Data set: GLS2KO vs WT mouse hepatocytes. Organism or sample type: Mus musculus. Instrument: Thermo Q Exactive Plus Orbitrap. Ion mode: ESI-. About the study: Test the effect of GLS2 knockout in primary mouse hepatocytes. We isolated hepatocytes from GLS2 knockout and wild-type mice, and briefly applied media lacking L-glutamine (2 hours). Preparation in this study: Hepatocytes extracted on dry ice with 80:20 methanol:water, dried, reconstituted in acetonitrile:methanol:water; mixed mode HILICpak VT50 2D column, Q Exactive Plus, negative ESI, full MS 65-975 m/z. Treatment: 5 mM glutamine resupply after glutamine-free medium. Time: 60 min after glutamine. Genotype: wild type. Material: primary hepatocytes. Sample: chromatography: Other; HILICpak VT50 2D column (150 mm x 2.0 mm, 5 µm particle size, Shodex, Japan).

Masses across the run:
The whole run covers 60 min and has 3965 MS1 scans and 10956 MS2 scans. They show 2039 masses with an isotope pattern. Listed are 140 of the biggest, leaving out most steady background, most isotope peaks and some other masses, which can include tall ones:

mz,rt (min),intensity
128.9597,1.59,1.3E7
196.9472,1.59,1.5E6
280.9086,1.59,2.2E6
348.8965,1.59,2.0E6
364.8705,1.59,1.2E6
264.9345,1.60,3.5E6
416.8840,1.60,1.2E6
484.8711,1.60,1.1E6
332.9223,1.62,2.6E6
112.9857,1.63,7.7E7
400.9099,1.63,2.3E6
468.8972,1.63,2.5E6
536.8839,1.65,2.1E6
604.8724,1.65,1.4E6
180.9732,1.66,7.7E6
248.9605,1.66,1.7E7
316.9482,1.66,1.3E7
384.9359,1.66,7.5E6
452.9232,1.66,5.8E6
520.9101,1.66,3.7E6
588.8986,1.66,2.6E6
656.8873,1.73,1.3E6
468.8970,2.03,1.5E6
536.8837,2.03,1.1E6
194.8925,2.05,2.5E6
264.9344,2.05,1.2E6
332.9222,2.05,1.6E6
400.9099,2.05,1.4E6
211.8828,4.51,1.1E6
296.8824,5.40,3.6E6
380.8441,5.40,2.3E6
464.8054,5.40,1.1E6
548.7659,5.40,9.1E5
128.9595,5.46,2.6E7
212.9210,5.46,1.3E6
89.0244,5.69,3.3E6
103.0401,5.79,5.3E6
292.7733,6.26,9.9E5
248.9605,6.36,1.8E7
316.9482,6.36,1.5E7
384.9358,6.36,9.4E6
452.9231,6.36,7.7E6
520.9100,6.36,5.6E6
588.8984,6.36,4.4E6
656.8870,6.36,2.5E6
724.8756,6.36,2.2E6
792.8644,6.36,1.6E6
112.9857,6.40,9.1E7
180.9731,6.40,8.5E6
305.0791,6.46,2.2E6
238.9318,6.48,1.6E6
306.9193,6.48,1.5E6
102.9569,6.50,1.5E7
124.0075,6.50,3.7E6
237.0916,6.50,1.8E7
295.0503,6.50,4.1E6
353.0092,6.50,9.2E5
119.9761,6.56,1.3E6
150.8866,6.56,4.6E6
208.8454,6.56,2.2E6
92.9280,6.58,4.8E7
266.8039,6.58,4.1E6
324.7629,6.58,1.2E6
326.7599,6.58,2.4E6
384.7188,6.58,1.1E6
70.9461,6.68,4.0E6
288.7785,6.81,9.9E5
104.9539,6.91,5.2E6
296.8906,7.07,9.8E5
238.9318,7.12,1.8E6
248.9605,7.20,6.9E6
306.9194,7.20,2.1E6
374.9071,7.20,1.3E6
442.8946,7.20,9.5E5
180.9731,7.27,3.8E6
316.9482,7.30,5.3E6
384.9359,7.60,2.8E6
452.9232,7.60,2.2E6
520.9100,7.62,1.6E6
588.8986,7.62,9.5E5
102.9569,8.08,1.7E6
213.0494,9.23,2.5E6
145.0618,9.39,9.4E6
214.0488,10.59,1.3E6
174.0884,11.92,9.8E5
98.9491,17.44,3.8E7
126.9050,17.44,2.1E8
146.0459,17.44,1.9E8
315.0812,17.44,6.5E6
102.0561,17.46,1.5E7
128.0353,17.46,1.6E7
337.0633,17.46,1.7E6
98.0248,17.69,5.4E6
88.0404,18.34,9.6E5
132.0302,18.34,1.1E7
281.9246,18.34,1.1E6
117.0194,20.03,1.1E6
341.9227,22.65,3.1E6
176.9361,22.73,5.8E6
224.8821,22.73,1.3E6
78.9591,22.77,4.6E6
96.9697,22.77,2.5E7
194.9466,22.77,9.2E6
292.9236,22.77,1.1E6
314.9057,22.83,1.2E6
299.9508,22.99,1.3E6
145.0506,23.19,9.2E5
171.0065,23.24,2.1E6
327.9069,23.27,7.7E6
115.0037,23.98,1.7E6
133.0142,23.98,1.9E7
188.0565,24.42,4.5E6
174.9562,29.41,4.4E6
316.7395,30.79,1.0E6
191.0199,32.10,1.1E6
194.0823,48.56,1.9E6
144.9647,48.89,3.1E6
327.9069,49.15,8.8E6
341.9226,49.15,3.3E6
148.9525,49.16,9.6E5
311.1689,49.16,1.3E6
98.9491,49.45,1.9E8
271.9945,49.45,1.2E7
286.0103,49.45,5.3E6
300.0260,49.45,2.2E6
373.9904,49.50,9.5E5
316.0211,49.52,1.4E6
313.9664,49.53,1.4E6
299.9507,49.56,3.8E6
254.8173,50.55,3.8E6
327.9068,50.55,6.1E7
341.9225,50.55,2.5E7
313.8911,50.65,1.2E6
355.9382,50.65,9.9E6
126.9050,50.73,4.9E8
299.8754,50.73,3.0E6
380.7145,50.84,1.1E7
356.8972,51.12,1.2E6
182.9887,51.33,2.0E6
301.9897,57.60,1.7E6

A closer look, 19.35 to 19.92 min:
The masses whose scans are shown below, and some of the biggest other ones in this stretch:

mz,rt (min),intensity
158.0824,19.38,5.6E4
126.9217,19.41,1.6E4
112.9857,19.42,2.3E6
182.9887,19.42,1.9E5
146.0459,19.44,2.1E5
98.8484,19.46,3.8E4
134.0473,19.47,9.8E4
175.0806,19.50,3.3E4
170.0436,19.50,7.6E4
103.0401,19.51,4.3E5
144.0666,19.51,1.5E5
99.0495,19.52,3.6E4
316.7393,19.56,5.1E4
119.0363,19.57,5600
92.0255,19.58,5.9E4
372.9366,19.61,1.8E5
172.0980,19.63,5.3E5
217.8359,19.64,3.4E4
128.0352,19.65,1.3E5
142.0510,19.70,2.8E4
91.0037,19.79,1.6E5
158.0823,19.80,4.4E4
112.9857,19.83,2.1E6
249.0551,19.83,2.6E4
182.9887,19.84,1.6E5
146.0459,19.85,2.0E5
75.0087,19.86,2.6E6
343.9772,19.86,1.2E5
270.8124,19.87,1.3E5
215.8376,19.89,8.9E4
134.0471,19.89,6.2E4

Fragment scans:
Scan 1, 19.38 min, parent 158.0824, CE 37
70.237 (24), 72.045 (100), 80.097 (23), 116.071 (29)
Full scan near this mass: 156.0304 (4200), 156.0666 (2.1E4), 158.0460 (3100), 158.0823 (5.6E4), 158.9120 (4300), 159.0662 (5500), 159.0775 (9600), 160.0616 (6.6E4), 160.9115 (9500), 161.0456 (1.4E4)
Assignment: C7H12NO3-; most likely C7H13NO3 as [M-H]-. No structure assigned.
Peak formulas, by exact mass: 72.045 = C3H6NO- loss of C4H6O2 | 116.071 = C5H10NO2- loss of C2H2O

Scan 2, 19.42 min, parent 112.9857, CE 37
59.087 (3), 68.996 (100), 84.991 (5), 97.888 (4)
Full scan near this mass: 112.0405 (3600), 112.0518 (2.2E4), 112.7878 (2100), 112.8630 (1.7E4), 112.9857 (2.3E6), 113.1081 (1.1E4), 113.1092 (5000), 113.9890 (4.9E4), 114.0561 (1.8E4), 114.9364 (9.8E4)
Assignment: C2F3O2-; most likely C2HF3O2 as [M-H]-. No structure assigned.
Possible structures for C2HF3O2 [M-H]- (probability): Trifluoroacetic acid, O=C(O)C(F)(F)F, p=0.49 | 2,2-difluoro-2-hydroxyacetyl fluoride, O=C(F)C(O)(F)F, p=0.14 | fluoro 2,2-difluoroacetate, O=C(OF)C(F)F, p=0.03 | none of these, p=0.34
Peak formulas, by exact mass: 68.996 = CF3- loss of CO2 | 84.991 = CF3O- loss of CO

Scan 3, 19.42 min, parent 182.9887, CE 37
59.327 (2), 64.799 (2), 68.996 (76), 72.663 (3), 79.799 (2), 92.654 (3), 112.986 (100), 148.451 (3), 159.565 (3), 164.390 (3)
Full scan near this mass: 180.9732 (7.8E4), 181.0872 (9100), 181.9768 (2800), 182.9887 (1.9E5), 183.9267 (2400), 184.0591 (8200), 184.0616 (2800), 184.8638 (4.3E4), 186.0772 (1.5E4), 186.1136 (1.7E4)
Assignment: Ion formula C3HF6O2-; adduct and structure open. This scan alone may not settle the call.
Peak formulas, by exact mass: 68.996 = CF3- loss of C2HF3O2 | 112.986 = C2F3O2- loss of CHF3

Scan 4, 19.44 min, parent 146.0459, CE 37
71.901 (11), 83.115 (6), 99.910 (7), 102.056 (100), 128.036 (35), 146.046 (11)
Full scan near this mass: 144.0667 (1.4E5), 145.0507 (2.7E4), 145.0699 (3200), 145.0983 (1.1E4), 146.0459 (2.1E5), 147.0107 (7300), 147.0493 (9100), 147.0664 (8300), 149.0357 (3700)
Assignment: C5H8NO4-; most likely C5H9NO4 as [M-H]-. No structure assigned.
Possible structures for C5H9NO4 [M-H]- (probability): glutamic acid, NC(CCC(=O)O)C(=O)O, p=0.16 | threo-beta-Methylaspartic acid, CC(C(=O)O)C(N)C(=O)O, p=0.06 | none of these, p=0.78
Peak formulas, by exact mass: 102.056 = C4H8NO2- loss of CO2 | 128.036 = C5H6NO3- loss of H2O | 146.046 = precursor

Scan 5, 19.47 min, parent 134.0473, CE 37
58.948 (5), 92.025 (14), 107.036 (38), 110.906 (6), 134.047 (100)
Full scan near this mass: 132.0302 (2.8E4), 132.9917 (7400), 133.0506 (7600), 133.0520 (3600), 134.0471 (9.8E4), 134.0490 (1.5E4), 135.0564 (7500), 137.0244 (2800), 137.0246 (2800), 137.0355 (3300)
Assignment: Ion formula C5H4N5-; adduct and structure open.
Peak formulas, by exact mass: 92.025 = C4H2N3- loss of CH2N2 | 107.036 = C4H3N4- loss of HCN | 134.047 = precursor

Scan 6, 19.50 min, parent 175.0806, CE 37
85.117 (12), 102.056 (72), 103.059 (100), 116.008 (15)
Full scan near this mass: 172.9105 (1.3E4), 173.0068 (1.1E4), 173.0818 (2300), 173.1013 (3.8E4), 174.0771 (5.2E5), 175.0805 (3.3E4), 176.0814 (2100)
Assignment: Ion formula C7H12NO4-; adduct and structure open. What was isolated is the M+1 isotope of that ion.

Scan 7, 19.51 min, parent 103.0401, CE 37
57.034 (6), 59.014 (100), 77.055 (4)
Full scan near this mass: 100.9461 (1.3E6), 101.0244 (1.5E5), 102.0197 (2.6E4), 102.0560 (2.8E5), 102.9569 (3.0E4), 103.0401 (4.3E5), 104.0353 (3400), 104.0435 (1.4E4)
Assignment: Ion formula C4H7O3-; adduct and structure open.
Peak formulas, by exact mass: 57.034 = C3H5O- loss of CH2O2 | 59.014 = C2H3O2- loss of C2H4O

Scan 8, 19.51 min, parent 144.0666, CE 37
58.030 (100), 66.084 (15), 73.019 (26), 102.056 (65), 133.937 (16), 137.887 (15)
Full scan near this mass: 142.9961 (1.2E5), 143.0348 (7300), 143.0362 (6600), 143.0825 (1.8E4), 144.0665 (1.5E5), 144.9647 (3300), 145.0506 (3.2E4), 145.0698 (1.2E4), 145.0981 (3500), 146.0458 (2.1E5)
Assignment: [M-H]- of C6H11NO3; best candidate, uncertain: 4-acetamidobutanoate, CC(=O)NCCCC(=O)O.
Possible structures for C6H11NO3 [M-H]- (probability): 4-acetamidobutanoate, CC(=O)NCCCC(=O)O, p=0.61 | 2-acetamidobutanoic acid, CCC(NC(C)=O)C(=O)O, p=0.10 | none of these, p=0.29
Peak formulas, by exact mass: 58.030 = C2H4NO- loss of C4H6O2 | 102.056 = C4H8NO2- loss of C2H2O

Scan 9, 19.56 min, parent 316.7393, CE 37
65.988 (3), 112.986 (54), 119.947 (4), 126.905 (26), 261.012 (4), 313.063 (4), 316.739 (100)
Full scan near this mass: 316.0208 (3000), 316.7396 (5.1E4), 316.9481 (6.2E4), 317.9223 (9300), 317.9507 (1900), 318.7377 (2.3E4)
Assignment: Likely inorganic or metal-containing ion. The spectrum may be mixed.

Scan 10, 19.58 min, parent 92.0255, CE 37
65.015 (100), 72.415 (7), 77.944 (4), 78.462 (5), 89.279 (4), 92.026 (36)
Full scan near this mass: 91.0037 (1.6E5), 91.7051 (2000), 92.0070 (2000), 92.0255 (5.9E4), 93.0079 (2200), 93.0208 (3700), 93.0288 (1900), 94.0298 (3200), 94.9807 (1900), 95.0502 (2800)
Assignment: C4H2N3-; most likely C4H3N3 as [M-H]-. No structure assigned. This scan alone may not settle the call.
Possible structures for C4H3N3 [M-H]- (probability): 2-(aminomethylidene)propanedinitrile, N#CC(C#N)=CN, p=0.43 | 2-aminobut-2-enedinitrile, N#CC=C(N)C#N, p=0.04 | 1H-pyrazole-4-carbonitrile, N#Cc1cn[nH]c1, p=0.03 | none of these, p=0.50
Peak formulas, by exact mass: 65.015 = C3HN2- loss of HCN | 92.026 = precursor

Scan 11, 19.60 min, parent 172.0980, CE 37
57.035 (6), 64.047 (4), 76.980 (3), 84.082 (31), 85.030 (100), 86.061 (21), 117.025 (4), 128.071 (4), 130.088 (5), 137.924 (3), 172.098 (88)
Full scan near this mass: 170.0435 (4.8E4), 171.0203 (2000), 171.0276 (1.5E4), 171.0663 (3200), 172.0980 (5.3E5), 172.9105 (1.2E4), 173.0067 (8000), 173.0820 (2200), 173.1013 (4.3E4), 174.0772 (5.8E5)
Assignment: Ion formula C8H14NO3-; adduct and structure open.
Peak formulas, by exact mass: 57.035 = C3H5O- loss of C5H9NO2 | 84.082 = C5H10N- loss of C3H4O3 | 85.030 = C4H5O2- loss of C4H9NO | 86.061 = C4H8NO- loss of C4H6O2 | 130.088 = C6H12NO2- loss of C2H2O | 172.098 = precursor

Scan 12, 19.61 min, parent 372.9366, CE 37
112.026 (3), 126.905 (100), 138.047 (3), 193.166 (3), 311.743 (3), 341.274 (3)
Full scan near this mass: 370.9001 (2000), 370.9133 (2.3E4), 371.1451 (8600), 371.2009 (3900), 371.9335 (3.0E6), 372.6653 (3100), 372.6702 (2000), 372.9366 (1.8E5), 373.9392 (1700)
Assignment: Likely inorganic or metal-containing ion.

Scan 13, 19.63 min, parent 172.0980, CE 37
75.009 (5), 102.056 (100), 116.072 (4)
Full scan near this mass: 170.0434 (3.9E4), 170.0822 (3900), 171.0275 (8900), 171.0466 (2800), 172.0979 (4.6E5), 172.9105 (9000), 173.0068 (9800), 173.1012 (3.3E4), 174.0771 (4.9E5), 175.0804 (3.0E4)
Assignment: C8H14NO3-; most likely C8H15NO3 as [M-H]-. No structure assigned. Class: Carboxylic acids and derivatives.
Peak formulas, by exact mass: 75.009 = C2H3O3- loss of C6H11N | 102.056 = C4H8NO2- loss of C4H6O | 116.072 = C5H10NO2- loss of C3H4O

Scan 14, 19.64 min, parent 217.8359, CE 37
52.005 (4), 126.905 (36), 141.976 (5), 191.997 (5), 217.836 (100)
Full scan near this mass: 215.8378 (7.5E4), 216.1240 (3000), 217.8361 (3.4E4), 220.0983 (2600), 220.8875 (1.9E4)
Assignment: Likely inorganic or metal-containing ion.

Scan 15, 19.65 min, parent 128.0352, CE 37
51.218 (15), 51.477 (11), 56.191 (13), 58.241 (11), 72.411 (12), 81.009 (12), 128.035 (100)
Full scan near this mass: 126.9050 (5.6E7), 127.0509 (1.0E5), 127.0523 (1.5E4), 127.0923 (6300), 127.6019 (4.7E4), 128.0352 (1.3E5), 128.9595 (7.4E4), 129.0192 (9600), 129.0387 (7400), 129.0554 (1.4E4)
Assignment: Tentative composition C5H6NO3-. This scan alone may not settle the call.

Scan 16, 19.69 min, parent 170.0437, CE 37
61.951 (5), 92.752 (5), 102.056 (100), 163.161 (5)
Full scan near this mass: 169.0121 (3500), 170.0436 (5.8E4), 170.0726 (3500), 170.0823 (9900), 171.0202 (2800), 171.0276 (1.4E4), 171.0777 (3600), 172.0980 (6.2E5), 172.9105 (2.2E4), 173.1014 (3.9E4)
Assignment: Tentative composition C5H9NNaO4-. This ion alone may not settle the call.
Peak formulas, by exact mass: 102.056 = C4H8NO2- loss of CHNaO2

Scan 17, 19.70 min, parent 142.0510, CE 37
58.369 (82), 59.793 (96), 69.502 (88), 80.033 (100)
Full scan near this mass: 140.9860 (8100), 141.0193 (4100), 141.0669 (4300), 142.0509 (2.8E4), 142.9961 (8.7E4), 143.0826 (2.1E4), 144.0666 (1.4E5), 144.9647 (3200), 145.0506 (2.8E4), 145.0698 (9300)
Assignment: Tentative composition C6H8NO3-. This scan alone may not settle the call. Some main peaks are unassigned, so the spectrum may be mixed.

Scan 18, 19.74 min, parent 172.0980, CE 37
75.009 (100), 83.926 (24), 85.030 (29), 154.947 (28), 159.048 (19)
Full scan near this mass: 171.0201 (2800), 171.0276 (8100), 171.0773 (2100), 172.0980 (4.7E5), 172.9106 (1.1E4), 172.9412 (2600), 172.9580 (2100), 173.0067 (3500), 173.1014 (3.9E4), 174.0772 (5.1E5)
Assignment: C8H14NO3-; most likely C8H15NO3 as [M-H]-. No structure assigned.
Peak formulas, by exact mass: 75.009 = C2H3O3- loss of C6H11N | 85.030 = C4H5O2- loss of C4H9NO

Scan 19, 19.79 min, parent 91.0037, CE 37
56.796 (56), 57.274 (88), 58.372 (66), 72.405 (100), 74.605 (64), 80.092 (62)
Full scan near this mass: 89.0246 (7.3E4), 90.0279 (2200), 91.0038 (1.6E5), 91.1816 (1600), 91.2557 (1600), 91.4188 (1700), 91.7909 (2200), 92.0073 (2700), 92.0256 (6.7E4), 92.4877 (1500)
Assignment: Tentative composition C2H3O4-. This scan alone may not settle the call. Some main peaks are unassigned, so the spectrum may be mixed.

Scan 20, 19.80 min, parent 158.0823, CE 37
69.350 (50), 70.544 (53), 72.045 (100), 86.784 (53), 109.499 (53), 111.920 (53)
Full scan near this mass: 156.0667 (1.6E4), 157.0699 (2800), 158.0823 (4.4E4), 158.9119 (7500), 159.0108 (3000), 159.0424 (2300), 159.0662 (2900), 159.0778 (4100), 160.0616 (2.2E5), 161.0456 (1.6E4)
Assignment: Ion formula C7H12NO3-; adduct and structure open. This scan alone may not settle the call. Some main peaks are unassigned, so the spectrum may be mixed.

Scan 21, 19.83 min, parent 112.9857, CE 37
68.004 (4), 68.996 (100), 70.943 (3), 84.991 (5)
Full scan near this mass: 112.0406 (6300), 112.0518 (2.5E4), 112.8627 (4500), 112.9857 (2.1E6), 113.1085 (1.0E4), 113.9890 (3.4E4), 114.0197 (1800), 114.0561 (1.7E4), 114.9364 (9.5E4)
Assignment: Ion formula C2F3O2-; adduct and structure open. Class: Carboxylic acids and derivatives. May be an in-source fragment.
Peak formulas, by exact mass: 68.996 = CF3- loss of CO2 | 84.991 = CF3O- loss of CO

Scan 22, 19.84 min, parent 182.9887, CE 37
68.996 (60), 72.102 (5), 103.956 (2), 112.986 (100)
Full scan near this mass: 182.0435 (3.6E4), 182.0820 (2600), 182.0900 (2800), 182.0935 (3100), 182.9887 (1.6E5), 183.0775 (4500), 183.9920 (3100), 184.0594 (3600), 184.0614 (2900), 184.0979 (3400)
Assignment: Ion formula C3HF6O2-; adduct and structure open.
Peak formulas, by exact mass: 68.996 = CF3- loss of C2HF3O2 | 112.986 = C2F3O2- loss of CHF3

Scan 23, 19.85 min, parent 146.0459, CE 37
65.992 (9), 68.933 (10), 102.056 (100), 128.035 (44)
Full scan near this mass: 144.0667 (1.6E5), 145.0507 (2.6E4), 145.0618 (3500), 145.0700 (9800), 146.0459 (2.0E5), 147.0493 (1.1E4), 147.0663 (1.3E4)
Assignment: C5H8NO4-; most likely C5H9NO4 as [M-H]-. No structure assigned.
Possible structures for C5H9NO4 [M-H]- (probability): glutamic acid, NC(CCC(=O)O)C(=O)O, p=0.20 | threo-beta-Methylaspartic acid, CC(C(=O)O)C(N)C(=O)O, p=0.03 | 3-Aminopentanedioic acid, NC(CC(=O)O)CC(=O)O, p=0.03 | none of these, p=0.74
Peak formulas, by exact mass: 102.056 = C4H8NO2- loss of CO2 | 128.035 = C5H6NO3- loss of H2O

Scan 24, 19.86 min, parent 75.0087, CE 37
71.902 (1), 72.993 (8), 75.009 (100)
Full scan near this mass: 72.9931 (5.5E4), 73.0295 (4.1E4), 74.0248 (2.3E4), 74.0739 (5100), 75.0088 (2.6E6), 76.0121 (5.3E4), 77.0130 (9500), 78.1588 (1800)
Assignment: Ion formula C2H3O3-; adduct and structure open. May be an in-source fragment.

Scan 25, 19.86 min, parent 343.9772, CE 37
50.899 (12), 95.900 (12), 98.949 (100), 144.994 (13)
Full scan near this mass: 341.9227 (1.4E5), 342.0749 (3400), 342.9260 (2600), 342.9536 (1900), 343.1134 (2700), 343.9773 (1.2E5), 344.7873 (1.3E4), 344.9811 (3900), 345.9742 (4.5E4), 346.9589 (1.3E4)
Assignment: Likely inorganic or metal-containing ion.

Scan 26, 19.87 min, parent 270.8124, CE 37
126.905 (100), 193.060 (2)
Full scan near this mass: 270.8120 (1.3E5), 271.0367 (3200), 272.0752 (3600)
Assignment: Likely inorganic or metal-containing ion.

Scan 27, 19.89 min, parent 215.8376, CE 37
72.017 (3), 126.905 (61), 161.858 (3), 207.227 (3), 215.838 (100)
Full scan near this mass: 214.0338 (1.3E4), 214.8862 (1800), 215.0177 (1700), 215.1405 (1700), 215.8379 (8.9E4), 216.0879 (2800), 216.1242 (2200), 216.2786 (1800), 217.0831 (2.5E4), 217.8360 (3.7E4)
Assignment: Likely inorganic or metal-containing ion.

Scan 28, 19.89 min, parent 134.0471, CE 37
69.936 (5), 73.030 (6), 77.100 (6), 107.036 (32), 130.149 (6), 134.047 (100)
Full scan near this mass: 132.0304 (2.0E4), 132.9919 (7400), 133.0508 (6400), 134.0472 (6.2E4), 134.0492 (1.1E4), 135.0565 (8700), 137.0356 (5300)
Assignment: Ion formula C5H4N5-; adduct and structure open.
Peak formulas, by exact mass: 107.036 = C4H3N4- loss of HCN | 134.047 = precursor

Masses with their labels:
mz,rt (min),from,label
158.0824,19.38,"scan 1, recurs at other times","probably C7H13NO3 [M-H]- (perhaps background, or a peak's tail)"
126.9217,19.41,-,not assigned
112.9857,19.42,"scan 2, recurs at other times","probably C2HF3O2 [M-H]- (perhaps background, or a peak's tail)"
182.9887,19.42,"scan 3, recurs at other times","probably C3HF6O2- (perhaps background, or a peak's tail)"
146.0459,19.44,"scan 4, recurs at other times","probably C5H9NO4 [M-H]- (perhaps background, or a peak's tail)"
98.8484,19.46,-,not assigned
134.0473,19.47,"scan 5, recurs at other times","C5H4N5- (perhaps background, or a peak's tail)"
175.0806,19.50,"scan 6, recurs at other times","perhaps an isotope peak of C7H12NO4- (perhaps background, or a peak's tail)"
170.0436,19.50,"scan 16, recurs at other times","tentatively C5H9NNaO4- (perhaps background, or a peak's tail)"
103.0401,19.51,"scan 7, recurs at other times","C4H7O3- (perhaps background, or a peak's tail)"
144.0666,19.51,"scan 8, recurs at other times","tentatively 4-acetamidobutanoate, C6H11NO3 [M-H]- (perhaps background, or a peak's tail)"
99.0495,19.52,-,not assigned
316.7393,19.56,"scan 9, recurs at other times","probably an inorganic or metal-containing ion (perhaps background, or a peak's tail)"
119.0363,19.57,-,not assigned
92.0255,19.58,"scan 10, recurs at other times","probably C4H3N3 [M-H]- (perhaps background, or a peak's tail)"
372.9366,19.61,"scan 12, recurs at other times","probably an inorganic or metal-containing ion (perhaps background, or a peak's tail)"
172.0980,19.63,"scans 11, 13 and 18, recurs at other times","probably C8H15NO3 [M-H]- (perhaps background, or a peak's tail)"
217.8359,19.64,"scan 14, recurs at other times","probably an inorganic or metal-containing ion (perhaps background, or a peak's tail)"
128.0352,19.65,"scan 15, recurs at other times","tentatively C5H6NO3- (perhaps background, or a peak's tail)"
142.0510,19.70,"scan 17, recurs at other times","tentatively C6H8NO3- (the spectrum may be mixed) (perhaps background, or a peak's tail)"
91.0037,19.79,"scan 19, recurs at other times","tentatively C2H3O4- (the spectrum may be mixed) (perhaps background, or a peak's tail)"
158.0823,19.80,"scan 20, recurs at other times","probably C7H12NO3- (the spectrum may be mixed) (perhaps background, or a peak's tail)"
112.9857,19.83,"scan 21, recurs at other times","C2F3O2- (perhaps background, or a peak's tail)"
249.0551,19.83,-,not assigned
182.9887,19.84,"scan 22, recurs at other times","C3HF6O2- (perhaps background, or a peak's tail)"
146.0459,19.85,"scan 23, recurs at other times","probably C5H9NO4 [M-H]- (perhaps background, or a peak's tail)"
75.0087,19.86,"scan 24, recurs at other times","probably C2H3O3- (perhaps background, or a peak's tail)"
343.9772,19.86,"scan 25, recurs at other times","probably an inorganic or metal-containing ion (perhaps background, or a peak's tail)"
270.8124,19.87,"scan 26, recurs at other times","probably an inorganic or metal-containing ion (perhaps background, or a peak's tail)"
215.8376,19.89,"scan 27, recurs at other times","probably an inorganic or metal-containing ion (perhaps background, or a peak's tail)"
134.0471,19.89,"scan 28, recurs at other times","C5H4N5- (perhaps background, or a peak's tail)"